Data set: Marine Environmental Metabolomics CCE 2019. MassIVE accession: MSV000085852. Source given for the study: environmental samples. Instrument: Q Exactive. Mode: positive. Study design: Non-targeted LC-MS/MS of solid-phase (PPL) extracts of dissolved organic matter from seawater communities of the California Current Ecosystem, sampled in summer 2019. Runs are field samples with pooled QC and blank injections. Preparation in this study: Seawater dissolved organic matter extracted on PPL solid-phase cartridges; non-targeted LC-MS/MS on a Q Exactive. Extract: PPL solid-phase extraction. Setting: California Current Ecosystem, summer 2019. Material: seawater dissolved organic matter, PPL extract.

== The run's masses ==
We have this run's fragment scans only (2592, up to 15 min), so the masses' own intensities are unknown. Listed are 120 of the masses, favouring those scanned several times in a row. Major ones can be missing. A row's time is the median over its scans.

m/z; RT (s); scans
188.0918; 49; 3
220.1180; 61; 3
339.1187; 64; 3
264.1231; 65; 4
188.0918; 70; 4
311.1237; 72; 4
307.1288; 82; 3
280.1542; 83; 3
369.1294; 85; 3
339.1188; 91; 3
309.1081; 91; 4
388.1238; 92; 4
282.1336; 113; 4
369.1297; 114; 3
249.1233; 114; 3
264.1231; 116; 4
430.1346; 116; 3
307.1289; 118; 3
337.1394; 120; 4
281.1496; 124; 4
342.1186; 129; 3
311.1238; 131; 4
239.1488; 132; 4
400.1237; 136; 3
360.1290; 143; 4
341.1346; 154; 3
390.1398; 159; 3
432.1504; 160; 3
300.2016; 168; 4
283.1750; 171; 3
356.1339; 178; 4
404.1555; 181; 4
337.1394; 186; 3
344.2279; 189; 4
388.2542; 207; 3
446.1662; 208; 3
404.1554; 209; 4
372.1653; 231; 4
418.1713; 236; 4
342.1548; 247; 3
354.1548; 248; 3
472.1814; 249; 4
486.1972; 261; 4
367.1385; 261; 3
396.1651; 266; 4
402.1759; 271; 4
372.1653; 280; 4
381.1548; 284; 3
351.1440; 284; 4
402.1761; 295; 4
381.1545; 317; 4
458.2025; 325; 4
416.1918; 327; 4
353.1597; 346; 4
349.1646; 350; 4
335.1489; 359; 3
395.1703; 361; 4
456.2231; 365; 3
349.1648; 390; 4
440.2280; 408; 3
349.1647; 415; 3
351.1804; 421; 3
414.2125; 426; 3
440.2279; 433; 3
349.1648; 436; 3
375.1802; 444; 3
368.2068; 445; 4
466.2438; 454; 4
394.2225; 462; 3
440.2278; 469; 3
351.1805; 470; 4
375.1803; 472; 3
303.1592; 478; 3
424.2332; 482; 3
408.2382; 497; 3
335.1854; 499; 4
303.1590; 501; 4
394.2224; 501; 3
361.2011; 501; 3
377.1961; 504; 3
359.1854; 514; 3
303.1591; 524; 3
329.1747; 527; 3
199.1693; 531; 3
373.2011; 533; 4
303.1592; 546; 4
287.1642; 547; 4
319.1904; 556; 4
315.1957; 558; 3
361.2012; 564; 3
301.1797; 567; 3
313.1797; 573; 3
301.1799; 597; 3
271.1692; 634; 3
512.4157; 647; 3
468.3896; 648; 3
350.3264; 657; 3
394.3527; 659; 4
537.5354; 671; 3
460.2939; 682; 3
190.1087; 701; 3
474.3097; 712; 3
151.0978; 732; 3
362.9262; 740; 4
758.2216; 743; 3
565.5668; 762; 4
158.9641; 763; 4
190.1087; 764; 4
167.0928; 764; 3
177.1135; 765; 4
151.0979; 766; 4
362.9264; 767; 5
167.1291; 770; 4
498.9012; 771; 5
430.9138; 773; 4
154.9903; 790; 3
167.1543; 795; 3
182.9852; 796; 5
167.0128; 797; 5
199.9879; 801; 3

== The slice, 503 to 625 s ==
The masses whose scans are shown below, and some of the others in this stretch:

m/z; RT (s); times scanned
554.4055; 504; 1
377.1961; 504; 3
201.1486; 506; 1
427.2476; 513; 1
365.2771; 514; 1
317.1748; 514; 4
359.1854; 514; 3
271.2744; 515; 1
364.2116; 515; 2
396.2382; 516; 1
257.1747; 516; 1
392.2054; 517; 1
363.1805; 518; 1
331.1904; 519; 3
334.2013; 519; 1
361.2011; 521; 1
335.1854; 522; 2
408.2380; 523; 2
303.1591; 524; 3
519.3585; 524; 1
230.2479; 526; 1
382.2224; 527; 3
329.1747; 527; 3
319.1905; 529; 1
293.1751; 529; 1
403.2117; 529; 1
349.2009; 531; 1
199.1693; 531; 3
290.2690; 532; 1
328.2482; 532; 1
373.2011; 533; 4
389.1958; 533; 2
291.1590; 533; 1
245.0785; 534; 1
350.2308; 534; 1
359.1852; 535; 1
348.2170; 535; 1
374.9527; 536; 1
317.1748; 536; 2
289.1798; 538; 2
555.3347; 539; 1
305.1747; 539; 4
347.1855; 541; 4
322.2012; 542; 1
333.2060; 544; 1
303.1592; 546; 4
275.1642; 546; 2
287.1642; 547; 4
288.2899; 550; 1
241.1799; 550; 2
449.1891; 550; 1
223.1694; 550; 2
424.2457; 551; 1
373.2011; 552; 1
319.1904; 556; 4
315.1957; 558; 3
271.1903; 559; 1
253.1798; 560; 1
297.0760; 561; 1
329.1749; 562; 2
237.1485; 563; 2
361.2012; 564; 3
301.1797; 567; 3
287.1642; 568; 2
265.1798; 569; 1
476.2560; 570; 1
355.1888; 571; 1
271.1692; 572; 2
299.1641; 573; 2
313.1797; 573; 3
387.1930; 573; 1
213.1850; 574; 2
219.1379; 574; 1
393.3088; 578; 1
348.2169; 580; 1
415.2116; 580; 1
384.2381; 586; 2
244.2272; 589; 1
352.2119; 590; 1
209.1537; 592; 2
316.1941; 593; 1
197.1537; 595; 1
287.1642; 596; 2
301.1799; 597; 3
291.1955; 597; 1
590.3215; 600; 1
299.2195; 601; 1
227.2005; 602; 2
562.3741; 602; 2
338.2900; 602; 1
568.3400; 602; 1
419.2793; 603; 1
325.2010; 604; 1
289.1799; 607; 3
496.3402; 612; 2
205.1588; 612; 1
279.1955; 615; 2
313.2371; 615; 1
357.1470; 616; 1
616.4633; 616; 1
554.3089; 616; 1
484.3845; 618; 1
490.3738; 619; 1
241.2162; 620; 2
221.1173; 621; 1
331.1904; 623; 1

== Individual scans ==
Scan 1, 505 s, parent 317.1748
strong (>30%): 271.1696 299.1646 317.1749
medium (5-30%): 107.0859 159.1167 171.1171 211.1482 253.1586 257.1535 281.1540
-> Precursor loses H2O to 299.1646, CH2O2 to 271.1696, C2H4O2 to 257.1535, CH2O2 + H2O to 253.1586. Ion C19H25O4+, likely [M+H]+ of C19H24O4; structure open.

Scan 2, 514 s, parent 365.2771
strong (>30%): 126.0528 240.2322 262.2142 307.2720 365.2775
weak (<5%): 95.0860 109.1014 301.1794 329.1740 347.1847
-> Peaks explained: 262.2142 C15H29NNaO+, 240.2322 C15H30NO+, 126.0528 C4H9NNaO2+. The ion is C19H38N2NaO3+.

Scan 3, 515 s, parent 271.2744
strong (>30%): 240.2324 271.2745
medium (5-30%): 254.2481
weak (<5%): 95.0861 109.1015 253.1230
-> Precursor loses NH3 to 254.2481, CH5N to 240.2324. Assigned product ions: 254.2481 C16H32NO+, 240.2324 C15H30NO+. Tentatively N-[3-(methylamino)propyl]dodecanamide, CCCCCCCCCCCC(=O)NCCCNC or a related isomer (C16H34N2O, [M+H]+).

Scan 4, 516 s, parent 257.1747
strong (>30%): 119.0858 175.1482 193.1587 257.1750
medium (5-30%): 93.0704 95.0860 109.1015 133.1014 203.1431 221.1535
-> Precursor loses 2 H2O to 221.1535, 3 H2O to 203.1431, CH2O2 + H2O to 193.1587. Ion C14H25O4+, likely [M+H]+ of C14H24O4; structure open.

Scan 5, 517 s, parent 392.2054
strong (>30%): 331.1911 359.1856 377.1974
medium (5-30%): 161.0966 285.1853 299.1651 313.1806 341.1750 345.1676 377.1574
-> Best ion formula, uncertain: C21H30NO6+. This scan alone may not settle the call.

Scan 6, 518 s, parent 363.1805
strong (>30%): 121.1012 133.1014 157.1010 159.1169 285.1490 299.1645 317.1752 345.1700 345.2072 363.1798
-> Precursor loses H2O to 345.1700, CH2O2 to 317.1752, CH2O2 + H2O to 299.1645. Ion C20H27O6+, likely [M+H]+ of C20H26O6; structure open.

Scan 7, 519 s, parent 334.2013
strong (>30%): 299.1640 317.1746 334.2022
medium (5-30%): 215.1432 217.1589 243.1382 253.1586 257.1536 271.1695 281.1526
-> Precursor loses C3H9NO2 to 243.1382. Ion C19H28NO4+, likely [M+NH4]+ of C19H24O4; structure open.

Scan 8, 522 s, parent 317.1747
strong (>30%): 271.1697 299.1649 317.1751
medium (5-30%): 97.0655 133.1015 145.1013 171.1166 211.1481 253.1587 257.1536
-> Precursor loses H2O to 299.1649, CH2O2 to 271.1697, C2H4O2 to 257.1536, CH2O2 + H2O to 253.1587. Assigned ions: 299.1649 C19H23O3+, 271.1697 C18H23O2+. Ion C19H25O4+, likely [M+H]+ of C19H24O4; structure open.

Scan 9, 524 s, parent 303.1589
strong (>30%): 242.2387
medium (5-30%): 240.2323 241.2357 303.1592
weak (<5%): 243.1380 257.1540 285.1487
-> The ion is C18H23O4+. Much of the strong signal is not assigned to this ion.

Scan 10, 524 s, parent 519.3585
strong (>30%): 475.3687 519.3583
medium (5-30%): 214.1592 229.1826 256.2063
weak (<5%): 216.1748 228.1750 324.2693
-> Peaks explained: 475.3687 C32H47N2O+, 256.2063 C18H26N+, 214.1592 C15H20N+. Ion C33H47N2O3+, likely [M+H]+ of C33H46N2O3; structure open.

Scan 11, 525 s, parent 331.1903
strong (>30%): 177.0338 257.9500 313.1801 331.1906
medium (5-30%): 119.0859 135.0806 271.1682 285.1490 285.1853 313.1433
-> Precursor loses H2O to 313.1801, CH2O2 to 285.1853, C2H6O to 285.1490. Fragments: 313.1801 C20H25O3+, 285.1853 C19H25O2+. The ion is C20H27O4+.

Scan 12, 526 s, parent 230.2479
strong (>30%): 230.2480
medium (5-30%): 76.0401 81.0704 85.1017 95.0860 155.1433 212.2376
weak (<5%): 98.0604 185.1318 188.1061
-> Precursor loses H2O to 212.2376. Best ion formula, uncertain: C14H32NO+.

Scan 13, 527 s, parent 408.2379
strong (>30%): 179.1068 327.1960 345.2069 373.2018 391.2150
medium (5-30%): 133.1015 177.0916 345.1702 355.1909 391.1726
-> Precursor loses H2O + NH3 to 373.2018. Assigned product ions: 373.2018 C22H29O5+, 345.2069 C21H29O4+, 327.1960 C21H27O3+, 179.1068 C11H15O2+. Ion C22H34NO6+, likely [M+NH4]+ of C22H30O6; structure open.
Chance of each structure for C22H30O6 [M+NH4]+:
Neoquassin, COC1=CC(C)C2CC3OC(O)CC4C(C)=C(OC)C(=O)C(C2(C)C1=O)C34C, p=0.11
not listed, p=0.89

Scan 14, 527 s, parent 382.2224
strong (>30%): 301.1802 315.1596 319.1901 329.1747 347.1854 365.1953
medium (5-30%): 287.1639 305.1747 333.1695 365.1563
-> Precursor loses H2O + NH3 to 347.1854. Ion C20H32NO6+, likely [M+NH4]+ of C20H28O6; structure open.

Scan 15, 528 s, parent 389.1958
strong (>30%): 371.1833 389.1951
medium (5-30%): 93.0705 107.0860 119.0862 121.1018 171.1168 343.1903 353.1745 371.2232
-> Precursor loses CH2O2 to 343.1903. The ion is C22H29O6+.

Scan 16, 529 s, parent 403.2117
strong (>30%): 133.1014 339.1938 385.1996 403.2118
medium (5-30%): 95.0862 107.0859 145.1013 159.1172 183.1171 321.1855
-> Assigned product ions: 321.1855 C22H25O2+, 183.1171 C14H15+, 133.1014 C10H13+, 107.0859 C8H11+. The ion is C23H31O6+.

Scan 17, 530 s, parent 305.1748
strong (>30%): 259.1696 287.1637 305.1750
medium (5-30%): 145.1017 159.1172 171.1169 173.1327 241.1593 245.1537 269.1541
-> Precursor loses CH2O2 to 259.1696, C2H4O2 to 245.1537, CH2O2 + H2O to 241.1593, C6H10O4 to 159.1172. Fragments: 259.1696 C17H23O2+, 241.1593 C17H21O+, 159.1172 C12H15+. The ion is C18H25O4+.

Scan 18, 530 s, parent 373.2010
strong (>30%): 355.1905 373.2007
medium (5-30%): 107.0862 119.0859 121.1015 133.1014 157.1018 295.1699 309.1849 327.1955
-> Precursor loses H2O to 355.1905, CH2O2 + H2O to 309.1849. Assigned ions: 295.1699 C20H23O2+, 133.1014 C10H13+, 119.0859 C9H11+, 107.0862 C8H11+. The ion is C22H29O5+.

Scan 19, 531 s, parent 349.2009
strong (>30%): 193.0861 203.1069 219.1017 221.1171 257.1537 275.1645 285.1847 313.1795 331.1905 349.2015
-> Precursor loses H2O to 331.1905. Ion C20H29O5+, likely [M+H]+ of C20H28O5; structure open.

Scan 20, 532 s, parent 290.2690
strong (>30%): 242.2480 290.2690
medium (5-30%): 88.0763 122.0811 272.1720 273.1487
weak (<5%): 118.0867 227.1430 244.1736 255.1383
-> Peaks explained: 242.2480 C15H32NO+, 122.0811 C4H12NO3+, 118.0867 C5H12NO2+, 88.0763 C4H10NO+. Ion C16H36NO3+, likely [M+H]+ of C16H35NO3; structure open.
Chance of each structure for C16H32O3 [M+NH4]+:
16-hydroxypalmitic acid, O=C(O)CCCCCCCCCCCCCCCO, p=0.09
hydroxyhexadecanoate, CCCCCCCCCCCCCCC(O)C(=O)O, p=0.04
not listed, p=0.87

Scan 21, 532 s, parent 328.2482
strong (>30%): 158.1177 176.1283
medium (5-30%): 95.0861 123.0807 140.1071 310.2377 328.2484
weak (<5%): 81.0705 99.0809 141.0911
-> Peaks explained: 176.1283 C8H18NO3+, 158.1177 C8H16NO2+, 140.1071 C8H14NO+, 123.0807 C8H11O+. [M+H]+ of C18H33NO4; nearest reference CC(C)CC1NC(=O)CCCCCCCC(C)OC(=O)CC1O, or a close isomer.

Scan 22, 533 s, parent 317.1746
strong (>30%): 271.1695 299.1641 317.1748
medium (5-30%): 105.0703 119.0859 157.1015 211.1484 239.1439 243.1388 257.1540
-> Precursor loses H2O to 299.1641, CH2O2 to 271.1695, C2H4O2 to 257.1540. Ion C19H25O4+, likely [M+H]+ of C19H24O4; structure open.

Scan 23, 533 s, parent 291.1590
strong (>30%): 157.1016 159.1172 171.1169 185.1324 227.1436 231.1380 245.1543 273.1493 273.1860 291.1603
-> Precursor loses H2O to 273.1493, CH2O2 to 245.1543, C2H4O2 to 231.1380, C5H8O4 to 159.1172. The ion is C17H23O4+.

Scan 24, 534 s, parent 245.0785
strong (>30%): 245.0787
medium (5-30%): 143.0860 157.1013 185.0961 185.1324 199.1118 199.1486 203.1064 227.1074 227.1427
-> Best ion formula, uncertain: C12H14NaO4+.

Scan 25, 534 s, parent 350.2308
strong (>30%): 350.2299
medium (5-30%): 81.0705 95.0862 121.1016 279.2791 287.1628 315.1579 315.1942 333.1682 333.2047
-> Elutes with scan 21, and together they fit one molecule, C18H33NO4, as [M+H]+ there and [M+Na]+ here. The ion is then C18H33NNaO4+.

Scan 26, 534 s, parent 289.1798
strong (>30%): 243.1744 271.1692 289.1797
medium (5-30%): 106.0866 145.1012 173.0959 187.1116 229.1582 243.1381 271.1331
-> Precursor loses H2O to 271.1692, CH2O2 to 243.1744, C2H6O to 243.1381. Peaks explained: 243.1744 C17H23O+, 243.1381 C16H19O2+, 187.1116 C13H15O+. The ion is C18H25O3+.

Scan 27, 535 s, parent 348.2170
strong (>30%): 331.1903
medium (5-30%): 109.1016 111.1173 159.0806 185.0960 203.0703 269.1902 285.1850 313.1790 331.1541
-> Ion C20H30NO4+, likely [M+NH4]+ of C20H26O4; structure open.

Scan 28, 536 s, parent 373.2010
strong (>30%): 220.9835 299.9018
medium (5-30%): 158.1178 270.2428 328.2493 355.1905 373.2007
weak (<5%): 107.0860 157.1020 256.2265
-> Best ion formula, uncertain: C22H29O5+. Much of the strong signal is not assigned to this ion.

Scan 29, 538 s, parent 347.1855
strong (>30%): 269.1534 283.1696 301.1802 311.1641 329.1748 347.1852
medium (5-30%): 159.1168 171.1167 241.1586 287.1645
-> Precursor loses CH2O2 to 301.1802, C2H4O2 to 287.1645, CH2O2 + H2O to 283.1696. The ion is C20H27O5+.

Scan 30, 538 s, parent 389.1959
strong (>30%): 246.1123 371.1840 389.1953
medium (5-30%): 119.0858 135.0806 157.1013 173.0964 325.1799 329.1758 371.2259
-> Precursor loses C2H4O2 to 329.1758, CH2O2 + H2O to 325.1799. Ion C22H29O6+, likely [M+H]+ of C22H28O6; structure open.

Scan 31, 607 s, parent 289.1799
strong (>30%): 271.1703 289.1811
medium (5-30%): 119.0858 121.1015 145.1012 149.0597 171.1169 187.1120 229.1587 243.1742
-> The ion is C18H25O3+.

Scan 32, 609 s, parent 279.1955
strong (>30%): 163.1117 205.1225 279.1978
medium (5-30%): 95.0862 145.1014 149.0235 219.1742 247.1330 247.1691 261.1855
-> The ion is C17H27O3+.

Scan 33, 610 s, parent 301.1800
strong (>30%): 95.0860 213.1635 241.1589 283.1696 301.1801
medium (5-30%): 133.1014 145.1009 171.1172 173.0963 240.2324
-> Fragment formulas: 283.1696 C19H23O2+, 241.1589 C17H21O+, 171.1172 C13H15+, 133.1014 C10H13+, 95.0860 C7H11+. The ion is C19H25O3+.

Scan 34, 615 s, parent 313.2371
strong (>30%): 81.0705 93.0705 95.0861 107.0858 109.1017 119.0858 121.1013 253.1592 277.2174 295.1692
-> Precursor loses 2 H2O to 277.2174. Best ion formula, uncertain: C18H33O4+.

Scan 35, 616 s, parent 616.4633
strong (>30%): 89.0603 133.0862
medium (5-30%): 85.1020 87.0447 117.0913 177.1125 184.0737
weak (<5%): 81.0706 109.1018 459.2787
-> Tentatively CCCCCCCCCCOCCOCCOCCOCCOCCOCCOCCOCCOCCOCCO or a related isomer (C30H62O11, [M+NH4]+).
Chance of each structure for C30H62O11 [M+NH4]+:
CCCCCCCCCCOCCOCCOCCOCCOCCOCCOCCOCCOCCOCCO, p=0.35
not listed, p=0.65

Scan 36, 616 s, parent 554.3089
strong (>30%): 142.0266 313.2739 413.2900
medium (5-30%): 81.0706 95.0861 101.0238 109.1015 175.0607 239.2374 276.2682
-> Precursor loses C2H8NO4P to 413.2900. Probably PE 20:1;O2, C25H48NO10P, as [M+H]+.

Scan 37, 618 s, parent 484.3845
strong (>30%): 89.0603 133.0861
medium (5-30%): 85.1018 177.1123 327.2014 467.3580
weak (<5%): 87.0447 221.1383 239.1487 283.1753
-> Fragments: 467.3580 C24H51O8+, 283.1753 C12H27O7+, 177.1123 C8H17O4+, 133.0861 C6H13O3+, 89.0603 C4H9O2+, 85.1018 C6H13+. Tentatively CCCCCCCCCCOCCOCCOCCOCCOCCOCCOCCO or a related isomer (C24H50O8, [M+NH4]+).

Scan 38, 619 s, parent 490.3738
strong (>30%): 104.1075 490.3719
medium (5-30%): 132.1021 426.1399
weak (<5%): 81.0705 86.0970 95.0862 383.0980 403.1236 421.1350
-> Low-mass fragments fit 132.1021 C6H14NO2+, 104.1075 C5H14NO+. Possible markers: 104.1075 (choline). Tentative formulas, best first: C26H52NO7+ 0.78. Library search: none.

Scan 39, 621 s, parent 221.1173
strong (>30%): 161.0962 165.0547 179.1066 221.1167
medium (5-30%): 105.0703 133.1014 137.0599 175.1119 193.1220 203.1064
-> Precursor loses C2H2O to 179.1066, CH2O2 to 175.1119, C4H8 to 165.0547, C2H4O2 to 161.0962. Ion C13H17O3+, likely [M+H]+ of C13H16O3; structure open.
Chance of each structure for C13H16O3 [M+H]+:
CC(=O)C=CC12OC1(C)C=CC(=O)C2(C)C, p=0.29
7-tert-butyl-1-oxaspiro[4.5]deca-6,9-diene-2,8-dione, CC(C)(C)C1=CC2(C=CC1=O)CCC(=O)O2, p=0.05
not listed, p=0.66

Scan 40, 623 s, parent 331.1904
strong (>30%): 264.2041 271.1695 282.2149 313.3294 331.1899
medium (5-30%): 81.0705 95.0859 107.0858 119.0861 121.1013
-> Precursor loses C2H4O2 to 271.1695. The ion is C20H27O4+.

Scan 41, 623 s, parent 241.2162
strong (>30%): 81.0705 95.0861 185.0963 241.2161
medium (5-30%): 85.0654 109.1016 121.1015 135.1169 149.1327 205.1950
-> Precursor loses 2 H2O to 205.1950. Ion C15H29O2+, likely [M+H]+ of C15H28O2; structure open.

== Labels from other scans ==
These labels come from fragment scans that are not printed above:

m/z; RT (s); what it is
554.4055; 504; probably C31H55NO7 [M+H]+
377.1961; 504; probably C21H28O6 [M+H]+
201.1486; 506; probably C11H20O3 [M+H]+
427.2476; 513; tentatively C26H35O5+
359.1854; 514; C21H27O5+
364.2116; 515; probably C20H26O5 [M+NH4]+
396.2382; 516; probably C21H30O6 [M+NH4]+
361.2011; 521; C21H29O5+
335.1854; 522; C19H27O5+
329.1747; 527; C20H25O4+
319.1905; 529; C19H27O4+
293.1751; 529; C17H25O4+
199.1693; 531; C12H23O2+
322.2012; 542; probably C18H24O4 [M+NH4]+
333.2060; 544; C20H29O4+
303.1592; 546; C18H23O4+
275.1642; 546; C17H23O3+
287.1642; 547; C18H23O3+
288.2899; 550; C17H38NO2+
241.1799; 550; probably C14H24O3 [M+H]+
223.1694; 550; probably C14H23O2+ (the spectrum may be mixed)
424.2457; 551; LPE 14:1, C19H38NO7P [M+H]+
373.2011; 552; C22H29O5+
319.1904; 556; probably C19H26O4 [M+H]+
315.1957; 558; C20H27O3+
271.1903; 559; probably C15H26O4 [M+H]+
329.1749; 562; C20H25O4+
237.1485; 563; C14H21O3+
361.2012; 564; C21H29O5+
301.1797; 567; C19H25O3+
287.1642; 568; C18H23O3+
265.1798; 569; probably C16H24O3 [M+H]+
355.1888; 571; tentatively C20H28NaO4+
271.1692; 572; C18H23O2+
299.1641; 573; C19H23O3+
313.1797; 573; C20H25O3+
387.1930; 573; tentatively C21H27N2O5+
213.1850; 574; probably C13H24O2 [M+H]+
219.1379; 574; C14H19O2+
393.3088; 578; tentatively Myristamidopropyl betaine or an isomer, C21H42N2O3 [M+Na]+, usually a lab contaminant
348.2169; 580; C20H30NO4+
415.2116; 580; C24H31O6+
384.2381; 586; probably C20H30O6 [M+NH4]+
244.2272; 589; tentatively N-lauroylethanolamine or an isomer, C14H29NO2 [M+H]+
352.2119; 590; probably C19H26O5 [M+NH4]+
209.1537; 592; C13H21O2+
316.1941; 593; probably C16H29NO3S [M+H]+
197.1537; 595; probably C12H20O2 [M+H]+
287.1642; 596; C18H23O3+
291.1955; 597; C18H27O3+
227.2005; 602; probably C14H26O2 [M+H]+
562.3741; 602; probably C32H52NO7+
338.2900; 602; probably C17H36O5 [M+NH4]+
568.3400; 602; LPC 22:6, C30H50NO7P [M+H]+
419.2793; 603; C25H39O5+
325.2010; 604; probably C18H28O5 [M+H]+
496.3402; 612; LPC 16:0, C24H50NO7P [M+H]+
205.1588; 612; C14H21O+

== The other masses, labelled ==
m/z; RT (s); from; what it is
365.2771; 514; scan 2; C19H38N2NaO3+
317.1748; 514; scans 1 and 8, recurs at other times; probably C19H24O4 [M+H]+ (perhaps background, or a peak's tail)
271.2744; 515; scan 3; tentatively N-[3-(methylamino)propyl]dodecanamide or an isomer, C16H34N2O [M+H]+, usually a lab contaminant
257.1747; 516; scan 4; probably C14H24O4 [M+H]+
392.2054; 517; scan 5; tentatively C21H30NO6+
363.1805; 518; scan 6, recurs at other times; probably C20H26O6 [M+H]+ (perhaps background, or a peak's tail)
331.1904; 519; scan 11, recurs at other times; C20H27O4+ (perhaps background, or a peak's tail)
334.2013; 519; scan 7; probably C19H24O4 [M+NH4]+
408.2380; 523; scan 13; probably C22H30O6 [M+NH4]+
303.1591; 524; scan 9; probably C18H23O4+ (the spectrum may be mixed)
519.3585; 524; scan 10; probably C33H46N2O3 [M+H]+
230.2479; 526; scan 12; tentatively C14H32NO+
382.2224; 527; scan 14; probably C20H28O6 [M+NH4]+
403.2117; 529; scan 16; C23H31O6+
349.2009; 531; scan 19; probably C20H28O5 [M+H]+
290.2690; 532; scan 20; probably C16H35NO3 [M+H]+
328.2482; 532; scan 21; tentatively CC(C)CC1NC(=O)CCCCCCCC(C)OC(=O)CC1O or an isomer, C18H33NO4 [M+H]+
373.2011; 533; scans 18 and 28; C22H29O5+
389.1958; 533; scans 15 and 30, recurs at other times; probably C22H28O6 [M+H]+ (perhaps background, or a peak's tail)
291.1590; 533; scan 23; C17H23O4+
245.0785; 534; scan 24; tentatively C12H14NaO4+
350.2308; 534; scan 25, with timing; probably [M+Na]+ of the molecule that gives 328.2482 (tentatively CC(C)CC1NC(=O)CCCCCCCC(C)OC(=O)CC1O or an isomer)
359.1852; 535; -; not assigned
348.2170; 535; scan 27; probably C20H26O4 [M+NH4]+
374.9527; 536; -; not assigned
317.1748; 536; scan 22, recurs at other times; probably C19H24O4 [M+H]+ (perhaps background, or a peak's tail)
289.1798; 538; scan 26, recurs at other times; C18H25O3+ (perhaps background, or a peak's tail)
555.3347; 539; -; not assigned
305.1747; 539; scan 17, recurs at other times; C18H25O4+ (perhaps background, or a peak's tail)
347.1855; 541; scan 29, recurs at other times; C20H27O5+ (perhaps background, or a peak's tail)
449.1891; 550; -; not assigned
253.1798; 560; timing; probably [M+H-H2O]+ of the molecule that gives 271.1903 (C15H26O4)
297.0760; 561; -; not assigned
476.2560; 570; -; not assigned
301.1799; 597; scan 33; C19H25O3+
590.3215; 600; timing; probably [M+Na]+ of the molecule that gives 568.3400 (LPC 22:6)
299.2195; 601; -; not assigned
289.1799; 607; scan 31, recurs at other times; C18H25O3+ (perhaps background, or a peak's tail)
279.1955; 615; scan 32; C17H27O3+
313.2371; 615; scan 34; tentatively C18H33O4+
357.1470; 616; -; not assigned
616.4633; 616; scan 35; tentatively CCCCCCCCCCOCCOCCOCCOCCOCCOCCOCCOCCOCCOCCO or an isomer, C30H62O11 [M+NH4]+, usually a lab contaminant
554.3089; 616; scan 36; likely PE 20:1;O2, C25H48NO10P [M+H]+
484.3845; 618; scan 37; tentatively CCCCCCCCCCOCCOCCOCCOCCOCCOCCOCCO or an isomer, C24H50O8 [M+NH4]+, usually a lab contaminant
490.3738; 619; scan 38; not assigned
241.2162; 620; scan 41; probably C15H28O2 [M+H]+
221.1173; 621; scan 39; probably C13H16O3 [M+H]+
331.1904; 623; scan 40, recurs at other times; C20H27O4+ (perhaps background, or a peak's tail)

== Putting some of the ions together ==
- At 532 s, 2 masses probably come from one molecule, tentatively CC(C)CC1NC(=O)CCCCCCCC(C)OC(=O)CC1O or an isomer (C18H33NO4): 328.2482 [M+H]+ and 350.2308 [M+Na]+.
- At 559 s, 2 masses probably come from one molecule, C15H26O4: 271.1903 [M+H]+ and 253.1798 [M+H-H2O]+.
- At 602 s, 2 masses probably come from one molecule, LPC 22:6 (C30H50NO7P): 568.3400 [M+H]+ and 590.3215 [M+Na]+.